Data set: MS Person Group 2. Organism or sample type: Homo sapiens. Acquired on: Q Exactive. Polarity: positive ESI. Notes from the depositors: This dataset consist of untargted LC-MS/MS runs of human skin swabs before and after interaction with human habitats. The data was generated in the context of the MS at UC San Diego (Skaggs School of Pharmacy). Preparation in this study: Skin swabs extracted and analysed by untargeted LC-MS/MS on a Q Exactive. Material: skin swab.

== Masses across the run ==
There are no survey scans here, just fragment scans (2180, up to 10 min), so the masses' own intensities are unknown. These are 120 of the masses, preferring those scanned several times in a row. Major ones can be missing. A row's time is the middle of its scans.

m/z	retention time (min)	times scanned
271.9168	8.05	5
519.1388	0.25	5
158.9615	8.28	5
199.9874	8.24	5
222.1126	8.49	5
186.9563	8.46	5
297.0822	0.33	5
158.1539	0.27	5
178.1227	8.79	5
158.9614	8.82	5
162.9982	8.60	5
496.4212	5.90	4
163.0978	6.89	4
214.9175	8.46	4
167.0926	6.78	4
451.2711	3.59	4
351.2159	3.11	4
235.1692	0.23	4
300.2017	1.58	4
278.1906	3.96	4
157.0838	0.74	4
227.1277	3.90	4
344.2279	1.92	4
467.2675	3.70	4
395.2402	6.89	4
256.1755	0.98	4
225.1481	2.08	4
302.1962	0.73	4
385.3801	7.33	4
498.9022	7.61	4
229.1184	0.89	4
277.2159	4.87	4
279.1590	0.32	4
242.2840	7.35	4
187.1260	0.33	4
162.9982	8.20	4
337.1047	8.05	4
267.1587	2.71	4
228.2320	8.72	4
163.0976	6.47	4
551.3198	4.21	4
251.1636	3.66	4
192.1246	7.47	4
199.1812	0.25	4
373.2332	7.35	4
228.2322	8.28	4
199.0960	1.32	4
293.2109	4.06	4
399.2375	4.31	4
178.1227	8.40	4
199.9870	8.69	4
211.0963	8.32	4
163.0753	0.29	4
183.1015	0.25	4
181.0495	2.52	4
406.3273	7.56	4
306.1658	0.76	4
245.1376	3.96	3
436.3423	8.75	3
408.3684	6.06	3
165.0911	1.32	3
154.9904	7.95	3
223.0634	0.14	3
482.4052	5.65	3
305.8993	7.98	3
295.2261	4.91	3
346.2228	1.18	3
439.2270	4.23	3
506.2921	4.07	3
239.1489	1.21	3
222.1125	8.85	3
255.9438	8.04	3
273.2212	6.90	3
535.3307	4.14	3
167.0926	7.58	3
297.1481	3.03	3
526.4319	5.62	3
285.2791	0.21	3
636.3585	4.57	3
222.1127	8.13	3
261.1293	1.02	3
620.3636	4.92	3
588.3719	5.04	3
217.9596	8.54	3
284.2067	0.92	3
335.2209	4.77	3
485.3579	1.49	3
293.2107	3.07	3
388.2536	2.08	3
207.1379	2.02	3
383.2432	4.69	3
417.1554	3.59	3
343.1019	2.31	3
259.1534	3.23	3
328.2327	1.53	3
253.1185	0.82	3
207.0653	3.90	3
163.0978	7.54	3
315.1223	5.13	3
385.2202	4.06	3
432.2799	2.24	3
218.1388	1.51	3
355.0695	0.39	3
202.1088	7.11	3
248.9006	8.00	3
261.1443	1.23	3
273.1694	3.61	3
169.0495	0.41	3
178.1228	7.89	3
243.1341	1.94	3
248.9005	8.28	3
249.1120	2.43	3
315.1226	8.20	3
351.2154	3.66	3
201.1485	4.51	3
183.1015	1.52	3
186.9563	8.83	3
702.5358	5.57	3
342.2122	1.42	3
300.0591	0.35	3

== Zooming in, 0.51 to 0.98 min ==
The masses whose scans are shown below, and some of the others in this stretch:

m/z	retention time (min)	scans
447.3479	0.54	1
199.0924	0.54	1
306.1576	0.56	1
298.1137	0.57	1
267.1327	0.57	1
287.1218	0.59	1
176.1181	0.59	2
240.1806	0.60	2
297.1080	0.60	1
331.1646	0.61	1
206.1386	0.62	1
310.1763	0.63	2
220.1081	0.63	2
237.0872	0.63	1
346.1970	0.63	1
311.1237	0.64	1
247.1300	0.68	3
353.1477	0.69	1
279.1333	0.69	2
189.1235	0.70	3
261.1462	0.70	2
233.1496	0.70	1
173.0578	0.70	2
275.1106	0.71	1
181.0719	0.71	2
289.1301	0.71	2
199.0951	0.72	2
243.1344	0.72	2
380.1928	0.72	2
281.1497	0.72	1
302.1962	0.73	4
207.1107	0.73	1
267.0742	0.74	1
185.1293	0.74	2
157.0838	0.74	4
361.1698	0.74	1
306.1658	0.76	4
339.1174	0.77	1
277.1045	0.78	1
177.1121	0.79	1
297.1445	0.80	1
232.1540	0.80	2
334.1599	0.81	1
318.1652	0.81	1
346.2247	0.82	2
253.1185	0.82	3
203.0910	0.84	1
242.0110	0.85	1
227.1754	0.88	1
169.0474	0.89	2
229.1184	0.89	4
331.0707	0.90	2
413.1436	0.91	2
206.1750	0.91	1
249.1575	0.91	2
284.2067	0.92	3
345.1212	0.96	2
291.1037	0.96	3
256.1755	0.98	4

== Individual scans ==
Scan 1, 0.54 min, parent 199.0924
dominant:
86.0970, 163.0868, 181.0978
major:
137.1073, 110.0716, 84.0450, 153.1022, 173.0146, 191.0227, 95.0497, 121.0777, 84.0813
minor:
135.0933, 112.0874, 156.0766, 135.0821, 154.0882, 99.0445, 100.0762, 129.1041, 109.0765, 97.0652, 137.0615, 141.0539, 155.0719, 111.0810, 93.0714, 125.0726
By mass alone: 156.0766 C6H10N3O2+, 111.0810 C7H11O+, 100.0762 C5H10NO+, 95.0497 C6H7O+, 86.0970 C5H12N+, 84.0813 C5H10N+, 84.0450 C4H6NO+. Commonly read as 86.0970 (leucine or isoleucine immonium), 84.0813 (lysine or pipecolate immonium), 84.0450 (glutamate or glutamine fragment), though other structures fit.

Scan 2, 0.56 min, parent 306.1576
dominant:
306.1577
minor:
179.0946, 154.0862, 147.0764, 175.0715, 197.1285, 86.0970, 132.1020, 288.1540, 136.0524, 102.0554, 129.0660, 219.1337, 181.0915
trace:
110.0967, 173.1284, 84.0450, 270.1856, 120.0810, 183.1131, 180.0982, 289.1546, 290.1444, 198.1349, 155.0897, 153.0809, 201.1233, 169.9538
By mass alone: 147.0764 C5H11N2O3+, 132.1020 C6H14NO2+, 129.0660 C5H9N2O2+, 120.0810 C8H10N+, 110.0967 C7H12N+, 102.0554 C4H8NO2+, 86.0970 C5H12N+, 84.0450 C4H6NO+. Commonly read as 86.0970 (leucine or isoleucine immonium), 84.0450 (glutamate or glutamine fragment), though other structures fit. Formula candidates: C12H25N3O4P+, score 0.20.

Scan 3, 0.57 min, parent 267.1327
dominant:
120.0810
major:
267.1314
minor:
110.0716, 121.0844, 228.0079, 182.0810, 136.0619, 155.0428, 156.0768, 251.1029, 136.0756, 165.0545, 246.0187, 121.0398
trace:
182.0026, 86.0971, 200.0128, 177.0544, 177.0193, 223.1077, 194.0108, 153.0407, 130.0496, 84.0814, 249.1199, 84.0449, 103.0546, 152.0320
By mass alone: 136.0619 C5H6N5+, 120.0810 C8H10N+. Commonly read as 120.0810 (phenylalanine immonium), though other structures fit. Formula candidates: C13H19N2O4+, score 0.18.

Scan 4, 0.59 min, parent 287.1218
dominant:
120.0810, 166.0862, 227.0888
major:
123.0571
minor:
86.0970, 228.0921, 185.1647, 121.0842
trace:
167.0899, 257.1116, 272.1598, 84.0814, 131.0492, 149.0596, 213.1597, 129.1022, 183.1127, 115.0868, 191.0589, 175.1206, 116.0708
By mass alone: 120.0810 C8H10N+, 86.0970 C5H12N+. Commonly read as 120.0810 (phenylalanine immonium), 86.0970 (leucine or isoleucine immonium), though other structures fit.

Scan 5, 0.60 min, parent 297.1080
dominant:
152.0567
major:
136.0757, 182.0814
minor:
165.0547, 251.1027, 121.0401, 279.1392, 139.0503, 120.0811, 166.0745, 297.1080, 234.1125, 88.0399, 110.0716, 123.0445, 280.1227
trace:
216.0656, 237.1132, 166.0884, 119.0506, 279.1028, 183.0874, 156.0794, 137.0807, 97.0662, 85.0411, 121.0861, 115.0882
Tentative composition C13H17N2O6+. A better scan would help confirm this.
Annotated peaks:
- m/z 297.1080 C13H17N2O6+ precursor
- m/z 251.1027 C12H15N2O4+ (loss of CH2O2)
- m/z 216.0656 C12H10NO3+
- m/z 182.0814 C9H12NO3+
- m/z 165.0547 C9H9O3+
- m/z 139.0503 C6H7N2O2+
- m/z 136.0757 C8H10NO+
- m/z 123.0445 C7H7O2+
- m/z 121.0401 C6H5N2O+
- m/z 120.0811 C8H10N+
- m/z 88.0399 C3H6NO2+

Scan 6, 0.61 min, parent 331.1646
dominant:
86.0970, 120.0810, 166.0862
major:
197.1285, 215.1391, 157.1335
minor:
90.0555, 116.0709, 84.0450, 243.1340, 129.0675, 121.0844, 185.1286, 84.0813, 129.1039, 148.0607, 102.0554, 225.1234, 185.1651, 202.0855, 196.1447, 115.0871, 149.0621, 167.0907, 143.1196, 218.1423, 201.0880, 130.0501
Tentative composition C18H23N2O4+. Likely class: Carboxylic acids and derivatives.
Annotated peaks:
- m/z 243.1340 C11H19N2O4+ (loss of C7H4)
- m/z 225.1234 C11H17N2O3+
- m/z 215.1391 C10H19N2O3+
- m/z 202.0855 C12H12NO2+
- m/z 201.0880 C8H13N2O4+
- m/z 197.1285 C10H17N2O2+
- m/z 185.1286 C9H17N2O2+
- m/z 166.0862 C9H12NO2+
- m/z 157.1335 C8H17N2O+
- m/z 148.0607 C5H10NO4+
- m/z 130.0501 C5H8NO3+
- m/z 120.0810 C8H10N+
- m/z 116.0709 C5H10NO2+
- m/z 115.0871 C5H11N2O+
- m/z 102.0554 C4H8NO2+
- m/z 90.0555 C3H8NO2+
- m/z 86.0970 C5H12N+
- m/z 84.0813 C5H10N+
- m/z 84.0450 C4H6NO+

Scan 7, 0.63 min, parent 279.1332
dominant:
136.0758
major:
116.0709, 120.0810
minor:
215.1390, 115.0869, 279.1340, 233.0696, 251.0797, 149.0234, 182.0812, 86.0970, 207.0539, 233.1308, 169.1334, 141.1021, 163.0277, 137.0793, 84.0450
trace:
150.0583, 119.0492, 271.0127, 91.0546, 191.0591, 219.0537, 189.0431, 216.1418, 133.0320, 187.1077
Tentatively tyrosyl-proline, NC(Cc1ccc(O)cc1)C(=O)N1CCCC1C(=O)O or a related isomer (C14H18N2O4, [M+H]+). Likely class: Carboxylic acids and derivatives.
Annotated peaks:
- m/z 279.1340 C14H19N2O4+ precursor
- m/z 233.0696 C12H11NO4+•
- m/z 182.0812 C9H12NO3+ (loss of C5H7NO)
- m/z 149.0234 C8H5O3+
- m/z 141.1021 C7H13N2O+
- m/z 136.0758 C8H10NO+
- m/z 120.0810 C8H10N+
- m/z 119.0492 C8H7O+
- m/z 116.0709 C5H10NO2+
- m/z 115.0869 C5H11N2O+
- m/z 86.0970 C5H12N+
- m/z 84.0450 C4H6NO+
Ranked candidates for C14H18N2O4 [M+H]+:
- tyrosyl-proline, NC(Cc1ccc(O)cc1)C(=O)N1CCCC1C(=O)O (0.27)
- NC(Cc1ccc(O)cc1)C(=O)OC(=O)C1CCCN1 (0.06)
- prolyltyrosine, O=C(O)C(Cc1ccc(O)cc1)NC(=O)C1CCCN1 (0.03)
- not listed (0.64)

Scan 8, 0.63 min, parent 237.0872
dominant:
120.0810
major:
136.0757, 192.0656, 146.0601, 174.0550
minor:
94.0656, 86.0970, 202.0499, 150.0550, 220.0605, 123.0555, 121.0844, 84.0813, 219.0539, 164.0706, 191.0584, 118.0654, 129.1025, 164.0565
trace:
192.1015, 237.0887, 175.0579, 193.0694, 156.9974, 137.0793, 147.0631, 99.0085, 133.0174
Likely Formylkynurenine, NC(CC(=O)c1ccccc1NC=O)C(=O)O (C11H12N2O4, [M+H]+).
Annotated peaks:
- m/z 237.0887 C11H13N2O4+ precursor
- m/z 220.0605 C11H10NO4+ (loss of NH3)
- m/z 202.0499 C11H8NO3+ (loss of H2O + NH3)
- m/z 192.0656 C10H10NO3+ (loss of CH3NO)
- m/z 174.0550 C10H8NO2+ (loss of CH5NO2)
- m/z 164.0706 C9H10NO2+ (piece *CC(=O)c1ccccc1NC=O)
- m/z 150.0550 C8H8NO2+ (piece *C(=O)c1ccccc1NC=O)
- m/z 146.0601 C9H8NO+ (loss of C2H5NO3)
- m/z 136.0757 C8H10NO+
- m/z 123.0555 C6H7N2O+
- m/z 120.0810 C8H10N+
- m/z 118.0654 C8H8N+
- m/z 94.0656 C6H8N+
- m/z 84.0813 C5H10N+
Ranked candidates for C11H12N2O4 [M+H]+:
- Formylkynurenine, NC(CC(=O)c1ccccc1NC=O)C(=O)O (0.77)
- 4-(2-aminophenyl)-2-formamido-4-oxobutanoic acid, Nc1ccccc1C(=O)CC(NC=O)C(=O)O (0.05)
- not listed (0.18)

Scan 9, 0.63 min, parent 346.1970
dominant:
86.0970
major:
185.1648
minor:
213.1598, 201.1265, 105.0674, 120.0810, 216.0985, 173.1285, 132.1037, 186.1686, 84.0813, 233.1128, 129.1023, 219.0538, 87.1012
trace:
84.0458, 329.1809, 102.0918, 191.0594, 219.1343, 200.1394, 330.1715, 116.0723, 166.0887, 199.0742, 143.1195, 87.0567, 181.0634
Ion C15H28N3O6+, likely [M+H]+ of C15H27N3O6; structure open. Likely class: Polypeptides.
Annotated peaks:
- m/z 233.1128 C9H17N2O5+
- m/z 216.0985 C8H14N3O4+
- m/z 213.1598 C11H21N2O2+
- m/z 185.1648 C10H21N2O+
- m/z 173.1285 C8H17N2O2+
- m/z 129.1023 C6H13N2O+
- m/z 120.0810 C8H10N+
- m/z 102.0918 C5H12NO+
- m/z 86.0970 C5H12N+
- m/z 84.0813 C5H10N+
Ranked candidates for C15H27N3O6 [M+H]+:
- Val-Leu-Asp, CC(C)CC(NC(=O)C(N)C(C)C)C(=O)NC(CC(=O)O)C(=O)O (0.11)
- Val-Ile-Asp, CCC(C)C(NC(=O)C(N)C(C)C)C(=O)NC(CC(=O)O)C(=O)O (0.05)
- Leu-Val-Asp, CC(C)CC(N)C(=O)NC(C(=O)NC(CC(=O)O)C(=O)O)C(C)C (0.03)
- not listed (0.81)

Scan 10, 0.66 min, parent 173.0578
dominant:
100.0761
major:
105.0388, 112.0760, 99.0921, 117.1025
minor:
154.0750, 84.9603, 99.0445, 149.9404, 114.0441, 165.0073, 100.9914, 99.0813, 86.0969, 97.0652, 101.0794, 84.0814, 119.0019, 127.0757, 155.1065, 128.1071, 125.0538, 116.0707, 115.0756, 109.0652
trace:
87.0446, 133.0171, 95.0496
By mass alone: 109.0652 C7H9O+, 99.0445 C5H7O2+, 97.0652 C6H9O+, 84.0814 C5H10N+.

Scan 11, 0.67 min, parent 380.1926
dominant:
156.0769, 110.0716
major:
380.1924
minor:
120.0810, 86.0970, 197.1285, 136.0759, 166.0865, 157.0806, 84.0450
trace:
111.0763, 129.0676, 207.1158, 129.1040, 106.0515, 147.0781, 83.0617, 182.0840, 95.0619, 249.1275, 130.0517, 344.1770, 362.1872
Tentative composition C17H26N5O5+.
Annotated peaks:
- m/z 380.1924 C17H26N5O5+ precursor
- m/z 197.1285 C10H17N2O2+
- m/z 166.0865 C9H12NO2+
- m/z 156.0769 C6H10N3O2+
- m/z 136.0759 C8H10NO+
- m/z 120.0810 C8H10N+
- m/z 110.0716 C5H8N3+
- m/z 86.0970 C5H12N+
- m/z 84.0450 C4H6NO+
Ranked candidates for C17H25N5O5 [M+H]+:
- CCC(C)C(NC(=O)C1CCC(=O)N1)C(=O)NC(Cc1cnc[nH]1)C(=O)O (in silico) (0.12)
- not listed (0.88)

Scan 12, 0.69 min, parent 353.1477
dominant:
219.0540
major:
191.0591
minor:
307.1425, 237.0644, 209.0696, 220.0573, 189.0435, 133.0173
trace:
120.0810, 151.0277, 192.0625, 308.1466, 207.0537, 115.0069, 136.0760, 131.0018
Tentatively Phenylalanine, NC(Cc1ccccc1)C(=O)O (C9H11NO2, [2M+Na]+). This ion alone may not settle the call.
Annotated peaks:
- m/z 307.1425 C17H20N2NaO2+ (loss of CH2O2)
- m/z 237.0644 C12H10N2NaO2+
- m/z 219.0540 C12H8N2NaO+
- m/z 209.0696 C11H10N2NaO+
- m/z 191.0591 C11H8N2Na+
- m/z 120.0810 C8H10N+

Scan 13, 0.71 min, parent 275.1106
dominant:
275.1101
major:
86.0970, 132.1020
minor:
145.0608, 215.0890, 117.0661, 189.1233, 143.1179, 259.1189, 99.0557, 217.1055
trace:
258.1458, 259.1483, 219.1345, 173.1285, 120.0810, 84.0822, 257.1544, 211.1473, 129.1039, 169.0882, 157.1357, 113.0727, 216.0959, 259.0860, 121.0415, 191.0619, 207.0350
Neutral losses: C2H4O2 to 215.0890. By mass alone: 145.0608 C5H9N2O3+, 132.1020 C6H14NO2+, 120.0810 C8H10N+, 117.0661 C4H9N2O2+, 99.0557 C4H7N2O+, 86.0970 C5H12N+. Commonly read as 86.0970 (leucine or isoleucine immonium), though other structures fit.

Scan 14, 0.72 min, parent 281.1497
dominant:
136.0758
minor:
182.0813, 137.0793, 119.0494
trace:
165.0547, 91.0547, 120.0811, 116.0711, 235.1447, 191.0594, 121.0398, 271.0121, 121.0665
Ion C14H21N2O4+, likely [M+H]+ of C14H20N2O4; structure open. Likely class: Carboxylic acids and derivatives.
Annotated peaks:
- m/z 182.0813 C9H12NO3+ (loss of C5H9NO)
- m/z 165.0547 C9H9O3+
- m/z 136.0758 C8H10NO+
- m/z 119.0494 C8H7O+
- m/z 91.0547 C7H7+
Ranked candidates for C14H20N2O4 [M+H]+:
- Val-Tyr, CC(C)C(N)C(=O)NC(Cc1ccc(O)cc1)C(=O)O (0.13)
- 2-(5-aminopentanoylamino)-3-(4-hydroxyphenyl)propanoic acid, NCCCCC(=O)NC(Cc1ccc(O)cc1)C(=O)O (0.09)
- Tyrosyl-Valine, CC(C)C(NC(=O)C(N)Cc1ccc(O)cc1)C(=O)O (0.06)
- not listed (0.72)

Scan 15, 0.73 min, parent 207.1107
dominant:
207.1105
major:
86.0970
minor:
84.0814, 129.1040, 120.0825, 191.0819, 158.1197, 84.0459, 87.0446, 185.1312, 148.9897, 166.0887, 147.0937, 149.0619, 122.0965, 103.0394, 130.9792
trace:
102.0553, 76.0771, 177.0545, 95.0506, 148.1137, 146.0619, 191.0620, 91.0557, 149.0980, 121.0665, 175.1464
By mass alone: 122.0965 C8H12N+, 102.0553 C4H8NO2+, 87.0446 C4H7O2+, 86.0970 C5H12N+, 84.0814 C5H10N+. Commonly read as 86.0970 (leucine or isoleucine immonium), 84.0814 (lysine or pipecolate immonium), though other structures fit.

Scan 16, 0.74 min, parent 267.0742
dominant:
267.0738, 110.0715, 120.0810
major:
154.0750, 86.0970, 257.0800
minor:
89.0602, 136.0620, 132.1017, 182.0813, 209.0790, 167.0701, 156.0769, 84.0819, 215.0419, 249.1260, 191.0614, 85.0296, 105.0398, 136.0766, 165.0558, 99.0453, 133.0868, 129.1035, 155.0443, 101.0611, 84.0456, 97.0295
Composition C10H16KN2O4+; not identified further. Likely class: Carboxylic acids and derivatives. This ion alone may not settle the call.
Annotated peaks:
- m/z 267.0738 C10H16KN2O4+ precursor
- m/z 215.0419 C6H12KN2O4+ (loss of C4H4)
- m/z 182.0813 C9H12NO3+ (loss of CH4KNO)
- m/z 167.0701 C9H11O3+
- m/z 155.0443 C6H7N2O3+
- m/z 136.0766 C8H10NO+
- m/z 133.0868 C6H13O3+
- m/z 132.1017 C6H14NO2+
- m/z 120.0810 C8H10N+
- m/z 89.0602 C4H9O2+
- m/z 86.0970 C5H12N+

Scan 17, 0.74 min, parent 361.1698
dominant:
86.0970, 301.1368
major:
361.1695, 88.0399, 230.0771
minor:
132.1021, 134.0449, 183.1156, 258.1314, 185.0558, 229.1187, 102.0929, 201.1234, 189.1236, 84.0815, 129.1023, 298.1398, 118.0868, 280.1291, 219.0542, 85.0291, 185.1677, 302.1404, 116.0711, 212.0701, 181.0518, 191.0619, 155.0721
By mass alone: 132.1021 C6H14NO2+, 129.1023 C6H13N2O+, 118.0868 C5H12NO2+, 116.0711 C5H10NO2+, 88.0399 C3H6NO2+, 86.0970 C5H12N+, 85.0291 C4H5O2+, 84.0815 C5H10N+. Commonly read as 86.0970 (leucine or isoleucine immonium), though other structures fit.

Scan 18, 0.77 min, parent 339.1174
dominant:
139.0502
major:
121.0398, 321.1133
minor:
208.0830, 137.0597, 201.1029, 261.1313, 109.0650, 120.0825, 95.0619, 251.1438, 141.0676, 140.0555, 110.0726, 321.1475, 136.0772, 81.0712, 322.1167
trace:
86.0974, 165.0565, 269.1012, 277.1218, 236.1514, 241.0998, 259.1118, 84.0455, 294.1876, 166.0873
By mass alone: 139.0502 C6H7N2O2+, 109.0650 C7H9O+.

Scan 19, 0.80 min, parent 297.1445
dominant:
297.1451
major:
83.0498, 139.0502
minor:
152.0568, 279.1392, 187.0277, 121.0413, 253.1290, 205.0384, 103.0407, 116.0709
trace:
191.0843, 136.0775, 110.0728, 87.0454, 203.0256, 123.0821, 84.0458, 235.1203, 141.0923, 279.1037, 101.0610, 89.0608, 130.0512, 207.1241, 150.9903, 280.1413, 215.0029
Tentative composition C14H21N2O5+. This ion alone may not settle the call.

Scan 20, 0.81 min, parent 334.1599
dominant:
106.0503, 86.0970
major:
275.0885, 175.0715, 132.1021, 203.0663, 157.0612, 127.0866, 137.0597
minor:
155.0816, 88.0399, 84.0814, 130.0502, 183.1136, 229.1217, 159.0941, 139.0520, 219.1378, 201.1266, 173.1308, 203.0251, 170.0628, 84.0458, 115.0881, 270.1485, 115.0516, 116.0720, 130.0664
Reads as magnesium adduct ion (MgC15H27O5Na+).

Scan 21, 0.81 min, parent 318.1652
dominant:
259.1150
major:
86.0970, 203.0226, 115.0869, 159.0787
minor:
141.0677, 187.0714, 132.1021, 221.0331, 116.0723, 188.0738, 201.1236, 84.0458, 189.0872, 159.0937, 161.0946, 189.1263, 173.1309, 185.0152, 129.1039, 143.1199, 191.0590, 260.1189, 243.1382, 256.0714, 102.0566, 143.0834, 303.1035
Ion C13H24N3O6+, likely [M+H]+ of C13H23N3O6; structure open.

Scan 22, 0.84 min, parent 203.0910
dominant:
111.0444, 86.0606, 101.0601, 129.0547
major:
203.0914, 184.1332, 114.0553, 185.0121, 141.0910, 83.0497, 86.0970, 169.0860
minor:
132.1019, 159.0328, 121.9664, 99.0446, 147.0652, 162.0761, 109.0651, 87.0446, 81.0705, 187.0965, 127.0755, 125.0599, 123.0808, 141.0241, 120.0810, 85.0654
By mass alone: 129.0547 C6H9O3+, 127.0755 C7H11O2+, 125.0599 C7H9O2+, 123.0808 C8H11O+, 120.0810 C8H10N+, 111.0444 C6H7O2+, 109.0651 C7H9O+, 101.0601 C5H9O2+, 99.0446 C5H7O2+, 87.0446 C4H7O2+, 86.0606 C4H8NO+, 85.0654 C5H9O+, 83.0497 C5H7O+, 81.0705 C6H9+.

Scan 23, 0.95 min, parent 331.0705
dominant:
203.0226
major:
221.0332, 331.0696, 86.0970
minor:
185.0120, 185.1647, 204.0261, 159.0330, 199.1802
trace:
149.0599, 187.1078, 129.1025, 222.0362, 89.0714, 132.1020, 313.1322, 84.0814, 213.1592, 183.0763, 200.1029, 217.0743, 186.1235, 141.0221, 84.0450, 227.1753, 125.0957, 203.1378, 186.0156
Neutral losses: C6H10O4 to 185.0120. By mass alone: 86.0970 C5H12N+. Commonly read as 86.0970 (leucine or isoleucine immonium), though other structures fit. Formula candidates: C11H15N4O6S+, score 0.41.

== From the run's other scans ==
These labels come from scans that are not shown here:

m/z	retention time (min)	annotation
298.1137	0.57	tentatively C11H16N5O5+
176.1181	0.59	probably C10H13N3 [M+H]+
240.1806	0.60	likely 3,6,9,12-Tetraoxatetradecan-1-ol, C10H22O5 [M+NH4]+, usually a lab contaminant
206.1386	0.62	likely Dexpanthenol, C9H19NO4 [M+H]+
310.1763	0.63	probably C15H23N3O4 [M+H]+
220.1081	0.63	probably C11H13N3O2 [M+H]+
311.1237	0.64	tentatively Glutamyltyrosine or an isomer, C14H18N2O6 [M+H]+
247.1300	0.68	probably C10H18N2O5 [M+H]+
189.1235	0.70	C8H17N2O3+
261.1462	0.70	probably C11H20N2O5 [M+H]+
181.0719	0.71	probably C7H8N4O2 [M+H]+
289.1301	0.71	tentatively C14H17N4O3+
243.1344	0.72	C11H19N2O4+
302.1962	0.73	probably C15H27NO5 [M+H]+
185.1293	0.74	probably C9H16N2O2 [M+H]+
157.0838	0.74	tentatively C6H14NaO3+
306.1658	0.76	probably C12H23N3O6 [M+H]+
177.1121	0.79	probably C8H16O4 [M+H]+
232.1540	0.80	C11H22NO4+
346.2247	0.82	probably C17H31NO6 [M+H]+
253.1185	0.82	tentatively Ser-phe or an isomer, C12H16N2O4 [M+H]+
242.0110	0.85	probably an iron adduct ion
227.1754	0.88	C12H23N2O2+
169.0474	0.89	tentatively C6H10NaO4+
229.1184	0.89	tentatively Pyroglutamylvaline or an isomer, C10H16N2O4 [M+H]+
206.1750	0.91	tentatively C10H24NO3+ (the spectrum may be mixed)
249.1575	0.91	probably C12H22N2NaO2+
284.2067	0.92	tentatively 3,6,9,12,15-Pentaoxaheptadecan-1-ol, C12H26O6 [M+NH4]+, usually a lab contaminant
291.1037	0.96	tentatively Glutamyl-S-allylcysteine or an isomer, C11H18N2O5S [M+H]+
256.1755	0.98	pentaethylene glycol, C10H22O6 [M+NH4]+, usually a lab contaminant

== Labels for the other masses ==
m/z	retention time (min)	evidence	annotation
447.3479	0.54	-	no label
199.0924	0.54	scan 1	no label
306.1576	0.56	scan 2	no label
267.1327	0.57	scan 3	no label
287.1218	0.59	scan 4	no label
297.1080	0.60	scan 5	tentatively C13H17N2O6+
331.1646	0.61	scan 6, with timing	probably [2M+H]+ of the molecule that gives 353.1477 (tentatively Phenylalanine)
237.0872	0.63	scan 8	likely Formylkynurenine, C11H12N2O4 [M+H]+
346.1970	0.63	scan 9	probably C15H27N3O6 [M+H]+
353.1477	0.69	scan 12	tentatively Phenylalanine, C9H11NO2 [2M+Na]+
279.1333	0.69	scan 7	tentatively tyrosyl-proline or an isomer, C14H18N2O4 [M+H]+
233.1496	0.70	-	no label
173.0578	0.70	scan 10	no label
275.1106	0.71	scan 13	no label
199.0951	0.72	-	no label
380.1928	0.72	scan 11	tentatively C17H26N5O5+
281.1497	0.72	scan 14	probably C14H20N2O4 [M+H]+
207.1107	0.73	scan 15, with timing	probably [M+Na]+ of the molecule that gives 185.1293 (C9H16N2O2)
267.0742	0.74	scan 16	probably C10H16KN2O4+
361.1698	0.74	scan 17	no label
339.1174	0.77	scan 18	no label
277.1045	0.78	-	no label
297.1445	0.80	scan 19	tentatively C14H21N2O5+
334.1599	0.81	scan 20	probably a magnesium adduct ion
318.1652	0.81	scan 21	probably C13H23N3O6 [M+H]+
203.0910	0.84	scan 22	no label
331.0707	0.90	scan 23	no label
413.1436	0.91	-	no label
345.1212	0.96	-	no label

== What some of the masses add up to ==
- At 0.69 min, 2 masses probably come from one molecule, tentatively Phenylalanine (C9H11NO2): 353.1477 [2M+Na]+ and 331.1646 [2M+H]+.
- At 0.74 min, 2 masses probably come from one molecule, C9H16N2O2: 185.1293 [M+H]+ and 207.1107 [M+Na]+.